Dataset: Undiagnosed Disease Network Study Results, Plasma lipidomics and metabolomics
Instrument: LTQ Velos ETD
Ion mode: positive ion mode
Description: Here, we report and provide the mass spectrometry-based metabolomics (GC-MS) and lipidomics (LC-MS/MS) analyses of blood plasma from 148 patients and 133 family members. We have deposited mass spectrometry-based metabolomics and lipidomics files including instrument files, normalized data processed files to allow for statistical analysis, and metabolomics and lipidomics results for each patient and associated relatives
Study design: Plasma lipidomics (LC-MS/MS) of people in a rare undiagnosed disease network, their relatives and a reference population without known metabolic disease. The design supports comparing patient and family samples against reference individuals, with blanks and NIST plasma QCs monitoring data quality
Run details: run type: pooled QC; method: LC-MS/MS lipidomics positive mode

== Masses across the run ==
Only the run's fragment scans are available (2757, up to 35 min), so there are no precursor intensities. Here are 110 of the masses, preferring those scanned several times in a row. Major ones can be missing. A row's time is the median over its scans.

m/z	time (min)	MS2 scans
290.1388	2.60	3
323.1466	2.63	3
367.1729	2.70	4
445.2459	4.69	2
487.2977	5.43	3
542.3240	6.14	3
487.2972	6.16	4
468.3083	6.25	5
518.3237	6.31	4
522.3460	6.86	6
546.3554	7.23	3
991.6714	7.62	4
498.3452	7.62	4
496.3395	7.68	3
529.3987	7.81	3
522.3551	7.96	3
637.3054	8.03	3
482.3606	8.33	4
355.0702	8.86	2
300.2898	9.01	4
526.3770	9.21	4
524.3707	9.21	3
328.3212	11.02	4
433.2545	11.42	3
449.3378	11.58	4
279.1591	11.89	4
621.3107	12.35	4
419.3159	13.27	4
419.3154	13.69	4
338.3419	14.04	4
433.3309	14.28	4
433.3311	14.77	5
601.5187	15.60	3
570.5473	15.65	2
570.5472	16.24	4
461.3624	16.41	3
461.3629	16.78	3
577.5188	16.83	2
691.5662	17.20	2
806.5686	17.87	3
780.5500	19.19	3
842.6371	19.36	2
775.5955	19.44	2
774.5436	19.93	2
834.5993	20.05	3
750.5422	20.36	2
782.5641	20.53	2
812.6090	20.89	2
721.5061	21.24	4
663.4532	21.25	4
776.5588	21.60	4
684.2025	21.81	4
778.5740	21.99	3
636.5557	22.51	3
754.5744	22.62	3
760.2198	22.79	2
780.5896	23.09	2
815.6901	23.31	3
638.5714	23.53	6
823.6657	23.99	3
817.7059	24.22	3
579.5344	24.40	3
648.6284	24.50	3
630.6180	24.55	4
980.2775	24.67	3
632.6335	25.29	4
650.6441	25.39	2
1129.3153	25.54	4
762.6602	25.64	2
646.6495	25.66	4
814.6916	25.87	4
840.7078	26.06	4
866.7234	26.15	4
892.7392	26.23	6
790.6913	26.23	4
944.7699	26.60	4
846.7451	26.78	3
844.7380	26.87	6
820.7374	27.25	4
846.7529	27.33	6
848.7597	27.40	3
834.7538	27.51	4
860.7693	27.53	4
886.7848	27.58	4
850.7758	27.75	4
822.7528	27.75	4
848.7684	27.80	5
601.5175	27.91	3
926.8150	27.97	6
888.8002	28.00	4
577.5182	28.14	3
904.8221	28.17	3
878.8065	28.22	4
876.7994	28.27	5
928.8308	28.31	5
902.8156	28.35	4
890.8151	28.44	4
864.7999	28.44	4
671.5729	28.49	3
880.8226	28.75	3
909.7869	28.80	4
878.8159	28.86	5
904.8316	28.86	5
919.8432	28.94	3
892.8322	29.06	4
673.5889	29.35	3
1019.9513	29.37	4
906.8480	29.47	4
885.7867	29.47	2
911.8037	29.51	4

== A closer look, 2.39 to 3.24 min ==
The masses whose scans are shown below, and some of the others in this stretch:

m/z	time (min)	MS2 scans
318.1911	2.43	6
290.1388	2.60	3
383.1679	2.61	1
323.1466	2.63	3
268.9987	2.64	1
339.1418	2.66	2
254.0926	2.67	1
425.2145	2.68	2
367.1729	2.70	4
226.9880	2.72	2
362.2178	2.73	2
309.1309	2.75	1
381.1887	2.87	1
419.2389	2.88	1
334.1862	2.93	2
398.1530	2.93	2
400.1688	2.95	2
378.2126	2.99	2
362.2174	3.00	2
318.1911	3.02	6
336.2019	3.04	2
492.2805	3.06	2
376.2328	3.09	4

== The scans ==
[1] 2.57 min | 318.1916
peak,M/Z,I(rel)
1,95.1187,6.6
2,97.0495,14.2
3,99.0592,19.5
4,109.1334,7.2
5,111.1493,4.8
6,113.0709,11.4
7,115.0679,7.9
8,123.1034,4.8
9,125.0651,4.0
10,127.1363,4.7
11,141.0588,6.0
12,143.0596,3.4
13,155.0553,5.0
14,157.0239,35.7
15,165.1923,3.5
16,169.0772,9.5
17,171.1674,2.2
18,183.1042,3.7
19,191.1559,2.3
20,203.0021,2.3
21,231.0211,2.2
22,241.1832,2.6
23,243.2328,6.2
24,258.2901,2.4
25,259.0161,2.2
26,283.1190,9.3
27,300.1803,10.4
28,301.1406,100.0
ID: Ion formula C15H28NO6+; adduct and structure open. This scan alone may not settle the call. Much of the strong signal is not assigned to this ion.

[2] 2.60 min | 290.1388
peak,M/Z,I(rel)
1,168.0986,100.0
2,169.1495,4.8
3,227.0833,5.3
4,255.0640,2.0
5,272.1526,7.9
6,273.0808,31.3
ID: Ion formula C16H20NO4+; adduct and structure open. This scan alone may not settle the call.

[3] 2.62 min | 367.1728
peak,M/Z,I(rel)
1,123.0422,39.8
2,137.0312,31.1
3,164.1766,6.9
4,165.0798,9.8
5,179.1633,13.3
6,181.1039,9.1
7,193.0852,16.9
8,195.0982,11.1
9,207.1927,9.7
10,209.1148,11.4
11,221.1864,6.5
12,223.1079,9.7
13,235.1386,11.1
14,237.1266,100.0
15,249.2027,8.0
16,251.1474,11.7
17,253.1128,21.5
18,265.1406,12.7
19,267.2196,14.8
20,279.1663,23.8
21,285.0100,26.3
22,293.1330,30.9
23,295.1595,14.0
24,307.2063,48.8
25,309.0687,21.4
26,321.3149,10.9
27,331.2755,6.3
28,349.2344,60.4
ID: Ion formula probably C17H28NaO7+. This scan alone may not settle the call.

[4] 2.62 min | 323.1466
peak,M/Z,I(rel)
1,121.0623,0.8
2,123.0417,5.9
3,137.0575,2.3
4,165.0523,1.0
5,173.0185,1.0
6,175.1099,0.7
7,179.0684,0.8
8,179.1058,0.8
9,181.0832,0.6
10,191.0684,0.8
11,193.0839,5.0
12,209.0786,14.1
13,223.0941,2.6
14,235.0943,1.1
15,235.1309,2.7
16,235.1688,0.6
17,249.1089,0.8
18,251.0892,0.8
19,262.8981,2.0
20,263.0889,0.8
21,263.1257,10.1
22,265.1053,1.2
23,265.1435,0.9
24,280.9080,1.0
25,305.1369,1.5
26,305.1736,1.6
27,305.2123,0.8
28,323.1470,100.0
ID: C15H24NaO6+; most likely C15H24O6 as [M+Na]+. No structure assigned. Estimated probability 0.74.
Assigned peaks:
323.1470 precursor
305.1369 C15H22NaO5+
265.1435 C15H21O4+
265.1053 C12H18NaO5+
263.1257 C13H20NaO4+
263.0889 C12H16NaO5+
251.0892 C11H16NaO5+
249.1089 C12H18NaO4+
235.1309 C12H20NaO3+
235.0943 C11H16NaO4+
223.0941 C10H16NaO4+
209.0786 C9H14NaO4+
193.0839 C9H14NaO3+
191.0684 C9H12NaO3+
181.0832 C8H14NaO3+
179.1058 C11H15O2+
179.0684 C8H12NaO3+
175.1099 C10H16NaO+
165.0523 C7H10NaO3+
137.0575 C6H10NaO2+
123.0417 C5H8NaO2+
121.0623 C6H10NaO+

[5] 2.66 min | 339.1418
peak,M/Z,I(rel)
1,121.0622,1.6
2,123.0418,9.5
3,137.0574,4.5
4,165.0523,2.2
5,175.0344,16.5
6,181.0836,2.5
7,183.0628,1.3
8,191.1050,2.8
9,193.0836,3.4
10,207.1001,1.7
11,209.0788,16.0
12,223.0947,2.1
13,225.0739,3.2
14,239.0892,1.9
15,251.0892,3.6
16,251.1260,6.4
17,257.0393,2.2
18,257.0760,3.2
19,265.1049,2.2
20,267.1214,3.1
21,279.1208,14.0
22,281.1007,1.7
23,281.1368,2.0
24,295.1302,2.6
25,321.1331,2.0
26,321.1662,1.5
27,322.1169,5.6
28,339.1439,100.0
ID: Losses from the precursor: C2H4O2 to 279.1208, C5H8O4 to 207.1001, C6H10O4 to 193.0836.

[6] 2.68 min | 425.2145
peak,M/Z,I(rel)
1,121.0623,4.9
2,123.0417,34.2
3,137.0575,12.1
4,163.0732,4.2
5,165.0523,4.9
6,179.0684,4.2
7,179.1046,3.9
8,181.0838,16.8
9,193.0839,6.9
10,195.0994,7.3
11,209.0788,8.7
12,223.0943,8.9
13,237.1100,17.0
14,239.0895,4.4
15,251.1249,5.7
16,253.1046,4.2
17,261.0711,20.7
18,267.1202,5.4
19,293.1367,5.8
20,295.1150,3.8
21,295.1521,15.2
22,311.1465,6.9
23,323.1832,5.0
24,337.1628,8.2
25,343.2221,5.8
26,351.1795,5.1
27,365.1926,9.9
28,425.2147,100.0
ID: C20H34NaO8+; most likely C20H34O8 as [M+Na]+. No structure assigned. Estimated probability 0.89.
Assigned peaks:
425.2147 precursor
365.1926 C18H30NaO6+
351.1795 C19H27O6+
337.1628 C16H26NaO6+
323.1832 C16H28NaO5+
311.1465 C14H24NaO6+
295.1521 C14H24NaO5+
295.1150 C13H20NaO6+
293.1367 C14H22NaO5+
267.1202 C12H20NaO5+
253.1046 C11H18NaO5+
251.1249 C12H20NaO4+
239.0895 C10H16NaO5+
237.1100 C11H18NaO4+
223.0943 C10H16NaO4+
209.0788 C9H14NaO4+
195.0994 C9H16NaO3+
193.0839 C9H14NaO3+
181.0838 C8H14NaO3+
179.1046 C9H16NaO2+
179.0684 C8H12NaO3+
165.0523 C7H10NaO3+
163.0732 C8H12NaO2+
137.0575 C6H10NaO2+
123.0417 C5H8NaO2+
121.0623 C6H10NaO+

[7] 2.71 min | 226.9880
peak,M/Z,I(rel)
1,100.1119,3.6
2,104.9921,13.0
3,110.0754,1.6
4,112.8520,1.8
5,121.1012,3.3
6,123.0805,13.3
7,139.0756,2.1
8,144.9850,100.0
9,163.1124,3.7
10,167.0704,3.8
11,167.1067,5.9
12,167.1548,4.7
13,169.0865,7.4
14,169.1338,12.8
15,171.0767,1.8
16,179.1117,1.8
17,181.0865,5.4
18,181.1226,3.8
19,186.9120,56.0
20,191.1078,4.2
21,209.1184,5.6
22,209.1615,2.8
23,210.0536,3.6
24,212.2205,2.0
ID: Likely salt cluster ion: C4H7O5Na4+. Estimated probability 0.97.

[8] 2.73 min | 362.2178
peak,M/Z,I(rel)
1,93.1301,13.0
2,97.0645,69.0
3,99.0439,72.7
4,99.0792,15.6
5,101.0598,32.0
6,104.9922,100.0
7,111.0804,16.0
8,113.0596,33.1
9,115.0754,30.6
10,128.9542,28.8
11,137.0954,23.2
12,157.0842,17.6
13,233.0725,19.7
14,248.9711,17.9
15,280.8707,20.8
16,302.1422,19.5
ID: C17H32NO7+; most likely C17H28O7 as [M+NH4]+. No structure assigned. This scan alone may not settle the call. Estimated probability 0.74.
Assigned peaks:
137.0954 C9H13O+
115.0754 C6H11O2+
113.0596 C6H9O2+
111.0804 C7H11O+
101.0598 C5H9O2+
99.0439 C5H7O2+
97.0645 C6H9O+

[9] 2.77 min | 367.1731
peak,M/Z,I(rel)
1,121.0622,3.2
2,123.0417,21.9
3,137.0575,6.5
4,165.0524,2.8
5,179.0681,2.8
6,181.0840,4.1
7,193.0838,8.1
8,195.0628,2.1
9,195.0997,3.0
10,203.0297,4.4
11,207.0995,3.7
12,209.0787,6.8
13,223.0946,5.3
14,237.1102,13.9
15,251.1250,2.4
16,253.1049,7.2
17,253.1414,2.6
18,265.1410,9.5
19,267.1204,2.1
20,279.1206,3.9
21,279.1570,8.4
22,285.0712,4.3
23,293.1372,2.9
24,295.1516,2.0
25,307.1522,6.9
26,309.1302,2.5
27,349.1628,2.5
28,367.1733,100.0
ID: C17H28NaO7+; most likely C17H28O7 as [M+Na]+. No structure assigned. Estimated probability 0.84.
Assigned peaks:
367.1733 precursor
349.1628 C17H26NaO6+
309.1302 C14H22NaO6+
307.1522 C15H24NaO5+
295.1516 C14H24NaO5+
293.1372 C16H21O5+
279.1570 C14H24NaO4+
279.1206 C13H20NaO5+
267.1204 C12H20NaO5+
265.1410 C13H22NaO4+
253.1414 C12H22NaO4+
253.1049 C11H18NaO5+
251.1250 C12H20NaO4+
237.1102 C11H18NaO4+
223.0946 C10H16NaO4+
209.0787 C9H14NaO4+
207.0995 C10H16NaO3+
195.0997 C9H16NaO3+
195.0628 C8H12NaO4+
193.0838 C9H14NaO3+
181.0840 C8H14NaO3+
179.0681 C8H12NaO3+
165.0524 C7H10NaO3+
137.0575 C6H10NaO2+
123.0417 C5H8NaO2+
121.0622 C6H10NaO+

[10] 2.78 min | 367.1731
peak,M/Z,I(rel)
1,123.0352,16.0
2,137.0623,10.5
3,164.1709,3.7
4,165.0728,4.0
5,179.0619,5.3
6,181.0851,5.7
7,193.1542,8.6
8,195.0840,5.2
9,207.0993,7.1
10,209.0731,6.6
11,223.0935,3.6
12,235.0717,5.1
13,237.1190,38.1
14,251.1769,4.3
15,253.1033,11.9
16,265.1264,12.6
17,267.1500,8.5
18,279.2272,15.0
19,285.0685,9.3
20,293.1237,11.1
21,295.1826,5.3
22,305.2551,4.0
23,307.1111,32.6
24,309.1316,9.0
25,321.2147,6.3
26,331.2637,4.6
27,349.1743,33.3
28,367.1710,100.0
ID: Ion formula probably C17H28NaO7+. This scan alone may not settle the call.

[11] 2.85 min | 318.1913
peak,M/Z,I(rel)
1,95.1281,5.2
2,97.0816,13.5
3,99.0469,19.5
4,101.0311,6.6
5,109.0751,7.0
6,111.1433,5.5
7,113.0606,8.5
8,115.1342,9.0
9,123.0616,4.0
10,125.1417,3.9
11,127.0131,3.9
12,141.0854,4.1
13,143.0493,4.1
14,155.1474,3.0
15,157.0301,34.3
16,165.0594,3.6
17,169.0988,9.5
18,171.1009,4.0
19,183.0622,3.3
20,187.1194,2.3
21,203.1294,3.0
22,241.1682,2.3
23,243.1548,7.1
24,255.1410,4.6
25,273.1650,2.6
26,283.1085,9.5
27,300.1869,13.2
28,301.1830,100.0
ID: Ion formula C15H28NO6+; adduct and structure open. This scan alone may not settle the call. Much of the strong signal is not assigned to this ion.

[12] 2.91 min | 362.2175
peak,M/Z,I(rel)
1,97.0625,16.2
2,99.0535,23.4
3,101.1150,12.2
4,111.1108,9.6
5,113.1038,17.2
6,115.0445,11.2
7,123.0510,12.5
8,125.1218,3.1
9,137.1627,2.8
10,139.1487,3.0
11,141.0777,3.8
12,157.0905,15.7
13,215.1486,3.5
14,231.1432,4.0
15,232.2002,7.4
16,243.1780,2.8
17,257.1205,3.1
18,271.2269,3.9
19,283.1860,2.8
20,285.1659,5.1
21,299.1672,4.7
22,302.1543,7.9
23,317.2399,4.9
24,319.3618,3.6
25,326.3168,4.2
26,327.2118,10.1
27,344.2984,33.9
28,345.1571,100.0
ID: Ion formula C17H32NO7+; adduct and structure open. This scan alone may not settle the call. Much of the strong signal is not assigned to this ion.

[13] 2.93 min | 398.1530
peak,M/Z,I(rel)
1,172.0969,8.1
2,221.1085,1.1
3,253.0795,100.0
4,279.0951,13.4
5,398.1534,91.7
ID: [M+H]+ of C21H23N3O3S, probably O=C(O)COCCN1CCN(C2=Nc3ccccc3Sc3ccccc32)CC1. Estimated probability 0.74. Likely class: Benzothiazepines.
Possible structures for C21H23N3O3S [M+H]+ (probability):
O=C(O)COCCN1CCN(C2=Nc3ccccc3Sc3ccccc32)CC1: 0.74
something else: 0.26
Assigned peaks:
398.1534 precursor
279.0951 C17H15N2S+
253.0795 C15H13N2S+
172.0969 C8H14NO3+

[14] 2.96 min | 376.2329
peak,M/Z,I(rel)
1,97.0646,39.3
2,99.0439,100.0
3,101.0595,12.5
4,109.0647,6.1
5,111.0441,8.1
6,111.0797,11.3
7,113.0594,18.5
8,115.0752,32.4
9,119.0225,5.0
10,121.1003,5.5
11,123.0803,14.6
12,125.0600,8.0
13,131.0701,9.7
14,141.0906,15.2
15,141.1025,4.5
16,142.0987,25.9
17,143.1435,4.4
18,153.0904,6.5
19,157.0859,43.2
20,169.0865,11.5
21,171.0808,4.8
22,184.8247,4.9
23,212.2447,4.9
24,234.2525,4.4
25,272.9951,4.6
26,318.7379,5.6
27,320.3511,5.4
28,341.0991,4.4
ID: Ion formula probably C18H34NO7+. This ion alone may not settle the call. Estimated probability 0.68.
Assigned peaks:
171.0808 C12H11O+
169.0865 C9H13O3+
157.0859 C8H13O3+
153.0904 C9H13O2+
143.1435 C9H19O+
141.0906 C8H13O2+
131.0701 C6H11O3+
125.0600 C7H9O2+
123.0803 C8H11O+
121.1003 C9H13+
115.0752 C6H11O2+
113.0594 C6H9O2+
111.0797 C7H11O+
111.0441 C6H7O2+
109.0647 C7H9O+
101.0595 C5H9O2+
99.0439 C5H7O2+
97.0646 C6H9O+

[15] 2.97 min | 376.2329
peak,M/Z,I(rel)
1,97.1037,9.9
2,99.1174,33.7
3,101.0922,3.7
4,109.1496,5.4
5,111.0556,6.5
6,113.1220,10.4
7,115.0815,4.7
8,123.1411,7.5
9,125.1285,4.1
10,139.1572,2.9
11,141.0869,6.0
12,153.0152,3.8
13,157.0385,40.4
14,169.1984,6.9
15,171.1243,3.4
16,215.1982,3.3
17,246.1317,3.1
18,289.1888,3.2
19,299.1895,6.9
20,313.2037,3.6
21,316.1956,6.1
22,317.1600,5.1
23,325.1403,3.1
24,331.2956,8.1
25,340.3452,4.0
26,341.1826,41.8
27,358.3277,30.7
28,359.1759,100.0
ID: Ion formula probably C18H34NO7+. This ion alone may not settle the call.

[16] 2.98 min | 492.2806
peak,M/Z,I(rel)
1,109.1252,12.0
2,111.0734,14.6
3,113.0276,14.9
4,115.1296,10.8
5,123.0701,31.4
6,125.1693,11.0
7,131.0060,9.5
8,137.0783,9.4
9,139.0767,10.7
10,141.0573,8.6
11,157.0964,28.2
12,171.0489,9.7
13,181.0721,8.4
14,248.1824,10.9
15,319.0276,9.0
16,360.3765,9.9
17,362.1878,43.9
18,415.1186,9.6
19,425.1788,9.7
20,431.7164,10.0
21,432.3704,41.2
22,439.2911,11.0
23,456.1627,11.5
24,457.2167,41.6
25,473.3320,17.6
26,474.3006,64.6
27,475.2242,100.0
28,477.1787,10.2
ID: Ion formula probably C23H42NO10+. This scan alone may not settle the call.

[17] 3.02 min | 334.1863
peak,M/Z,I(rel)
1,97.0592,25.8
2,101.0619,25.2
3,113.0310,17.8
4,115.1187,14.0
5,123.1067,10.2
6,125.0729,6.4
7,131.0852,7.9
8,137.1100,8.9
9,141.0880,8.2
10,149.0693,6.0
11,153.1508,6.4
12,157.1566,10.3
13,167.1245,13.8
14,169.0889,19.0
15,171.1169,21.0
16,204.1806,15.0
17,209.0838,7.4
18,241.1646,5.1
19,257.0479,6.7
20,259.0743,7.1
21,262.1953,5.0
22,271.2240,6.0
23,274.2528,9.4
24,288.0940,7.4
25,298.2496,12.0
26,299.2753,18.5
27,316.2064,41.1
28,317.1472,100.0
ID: Ion formula C15H28NO7+; adduct and structure open. This scan alone may not settle the call.

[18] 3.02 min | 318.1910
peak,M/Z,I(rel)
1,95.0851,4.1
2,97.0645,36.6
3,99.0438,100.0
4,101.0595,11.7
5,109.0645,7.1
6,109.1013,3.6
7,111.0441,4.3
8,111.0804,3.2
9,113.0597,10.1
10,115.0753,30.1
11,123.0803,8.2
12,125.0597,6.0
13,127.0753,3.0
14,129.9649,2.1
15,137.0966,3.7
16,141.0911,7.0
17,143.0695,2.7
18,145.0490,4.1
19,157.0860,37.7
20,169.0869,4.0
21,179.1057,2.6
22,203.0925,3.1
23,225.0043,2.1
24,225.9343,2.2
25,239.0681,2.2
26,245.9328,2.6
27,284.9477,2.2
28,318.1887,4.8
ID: C15H28NO6+; most likely C15H24O6 as [M+NH4]+. No structure assigned. Estimated probability 0.88.
Possible structures for C15H24O6 [M+NH4]+ (probability):
CC=COC1C(C2COC(C)(C)O2)OC2OC(C)(C)OC21: 0.11
something else: 0.89
Assigned peaks:
318.1887 precursor
157.0860 C8H13O3+
145.0490 C6H9O4+
141.0911 C8H13O2+
125.0597 C7H9O2+
123.0803 C8H11O+
115.0753 C6H11O2+
113.0597 C6H9O2+
111.0441 C6H7O2+
109.0645 C7H9O+
101.0595 C5H9O2+
99.0438 C5H7O2+
97.0645 C6H9O+
95.0851 C7H11+

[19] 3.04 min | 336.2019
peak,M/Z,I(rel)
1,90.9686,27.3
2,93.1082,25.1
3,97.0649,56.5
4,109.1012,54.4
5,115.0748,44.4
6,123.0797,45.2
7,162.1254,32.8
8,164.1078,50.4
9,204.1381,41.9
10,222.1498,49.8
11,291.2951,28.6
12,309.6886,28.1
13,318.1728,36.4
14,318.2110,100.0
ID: Ion formula probably C15H30NO7+. This ion alone may not settle the call. Estimated probability 0.62.
Assigned peaks:
222.1498 C13H20NO2+
204.1381 C13H18NO+
164.1078 C10H14NO+
123.0797 C8H11O+
115.0748 C6H11O2+
109.1012 C8H13+
97.0649 C6H9O+

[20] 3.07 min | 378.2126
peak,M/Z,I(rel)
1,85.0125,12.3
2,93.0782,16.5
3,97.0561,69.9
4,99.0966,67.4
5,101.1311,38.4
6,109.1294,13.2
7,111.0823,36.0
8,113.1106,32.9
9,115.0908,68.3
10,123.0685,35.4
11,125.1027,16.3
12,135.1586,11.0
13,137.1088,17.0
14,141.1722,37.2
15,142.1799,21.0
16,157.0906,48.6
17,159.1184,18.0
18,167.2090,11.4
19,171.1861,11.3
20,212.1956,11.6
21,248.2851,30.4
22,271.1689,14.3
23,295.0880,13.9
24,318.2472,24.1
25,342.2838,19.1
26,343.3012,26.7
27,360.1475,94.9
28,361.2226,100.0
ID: Fragments with one fitting formula: 171.1861 C10H23N2+.

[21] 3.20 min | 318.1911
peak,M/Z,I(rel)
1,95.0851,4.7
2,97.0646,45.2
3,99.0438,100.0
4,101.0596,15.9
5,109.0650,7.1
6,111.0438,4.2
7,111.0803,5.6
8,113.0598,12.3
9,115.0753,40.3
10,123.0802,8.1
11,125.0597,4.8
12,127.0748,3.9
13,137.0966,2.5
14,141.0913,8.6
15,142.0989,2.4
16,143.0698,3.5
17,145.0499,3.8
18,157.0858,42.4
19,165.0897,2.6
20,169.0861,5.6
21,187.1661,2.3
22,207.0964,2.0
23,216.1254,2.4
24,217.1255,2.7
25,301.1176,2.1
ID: C15H28NO6+; most likely C15H24O6 as [M+NH4]+. No structure assigned. Estimated probability 0.88.
Possible structures for C15H24O6 [M+NH4]+ (probability):
CC=COC1C(C2COC(C)(C)O2)OC2OC(C)(C)OC21: 0.11
something else: 0.89
Assigned peaks:
169.0861 C9H13O3+
157.0858 C8H13O3+
141.0913 C8H13O2+
125.0597 C7H9O2+
123.0802 C8H11O+
115.0753 C6H11O2+
113.0598 C6H9O2+
111.0803 C7H11O+
111.0438 C6H7O2+
109.0650 C7H9O+
101.0596 C5H9O2+
99.0438 C5H7O2+
97.0646 C6H9O+
95.0851 C7H11+

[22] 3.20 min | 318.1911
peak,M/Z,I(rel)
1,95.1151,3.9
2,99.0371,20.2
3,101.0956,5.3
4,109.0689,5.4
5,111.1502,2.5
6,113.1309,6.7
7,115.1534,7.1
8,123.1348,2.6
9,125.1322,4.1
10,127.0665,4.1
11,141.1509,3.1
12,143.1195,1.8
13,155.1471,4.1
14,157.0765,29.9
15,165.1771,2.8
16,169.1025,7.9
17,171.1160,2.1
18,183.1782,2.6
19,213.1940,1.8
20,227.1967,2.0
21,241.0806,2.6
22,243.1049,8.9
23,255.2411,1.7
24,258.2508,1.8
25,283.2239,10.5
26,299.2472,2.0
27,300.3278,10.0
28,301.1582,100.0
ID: Ion formula probably C15H28NO6+. This scan alone may not settle the call. Much of the strong signal is not assigned to this ion.

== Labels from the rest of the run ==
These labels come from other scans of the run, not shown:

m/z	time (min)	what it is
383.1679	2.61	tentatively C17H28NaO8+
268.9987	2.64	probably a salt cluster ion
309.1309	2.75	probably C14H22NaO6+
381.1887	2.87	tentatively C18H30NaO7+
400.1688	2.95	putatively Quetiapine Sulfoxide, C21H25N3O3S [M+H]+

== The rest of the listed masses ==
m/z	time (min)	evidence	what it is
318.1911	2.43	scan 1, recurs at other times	probably C15H28NO6+ (the spectrum may be mixed) (perhaps background, or a peak's tail)
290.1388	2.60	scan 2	probably C16H20NO4+
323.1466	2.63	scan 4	probably C15H24O6 [M+Na]+
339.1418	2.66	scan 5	not assigned
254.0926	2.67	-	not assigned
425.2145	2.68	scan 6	probably C20H34O8 [M+Na]+
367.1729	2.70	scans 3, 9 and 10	probably C17H28O7 [M+Na]+
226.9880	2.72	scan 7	probably a salt cluster ion
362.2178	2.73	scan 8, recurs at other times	probably C17H28O7 [M+NH4]+ (perhaps background, or a peak's tail)
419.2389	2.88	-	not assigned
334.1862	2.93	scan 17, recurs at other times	probably C15H28NO7+ (perhaps background, or a peak's tail)
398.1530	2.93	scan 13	likely O=C(O)COCCN1CCN(C2=Nc3ccccc3Sc3ccccc32)CC1, C21H23N3O3S [M+H]+
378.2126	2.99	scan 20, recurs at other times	not assigned (perhaps background, or a peak's tail)
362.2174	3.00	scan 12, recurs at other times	probably C17H32NO7+ (the spectrum may be mixed) (perhaps background, or a peak's tail)
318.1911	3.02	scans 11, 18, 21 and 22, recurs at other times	probably C15H24O6 [M+NH4]+ (perhaps background, or a peak's tail)
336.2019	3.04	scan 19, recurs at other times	tentatively C15H30NO7+ (perhaps background, or a peak's tail)
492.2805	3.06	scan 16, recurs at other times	tentatively C23H42NO10+ (perhaps background, or a peak's tail)
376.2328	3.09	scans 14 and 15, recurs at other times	tentatively C18H34NO7+ (perhaps background, or a peak's tail)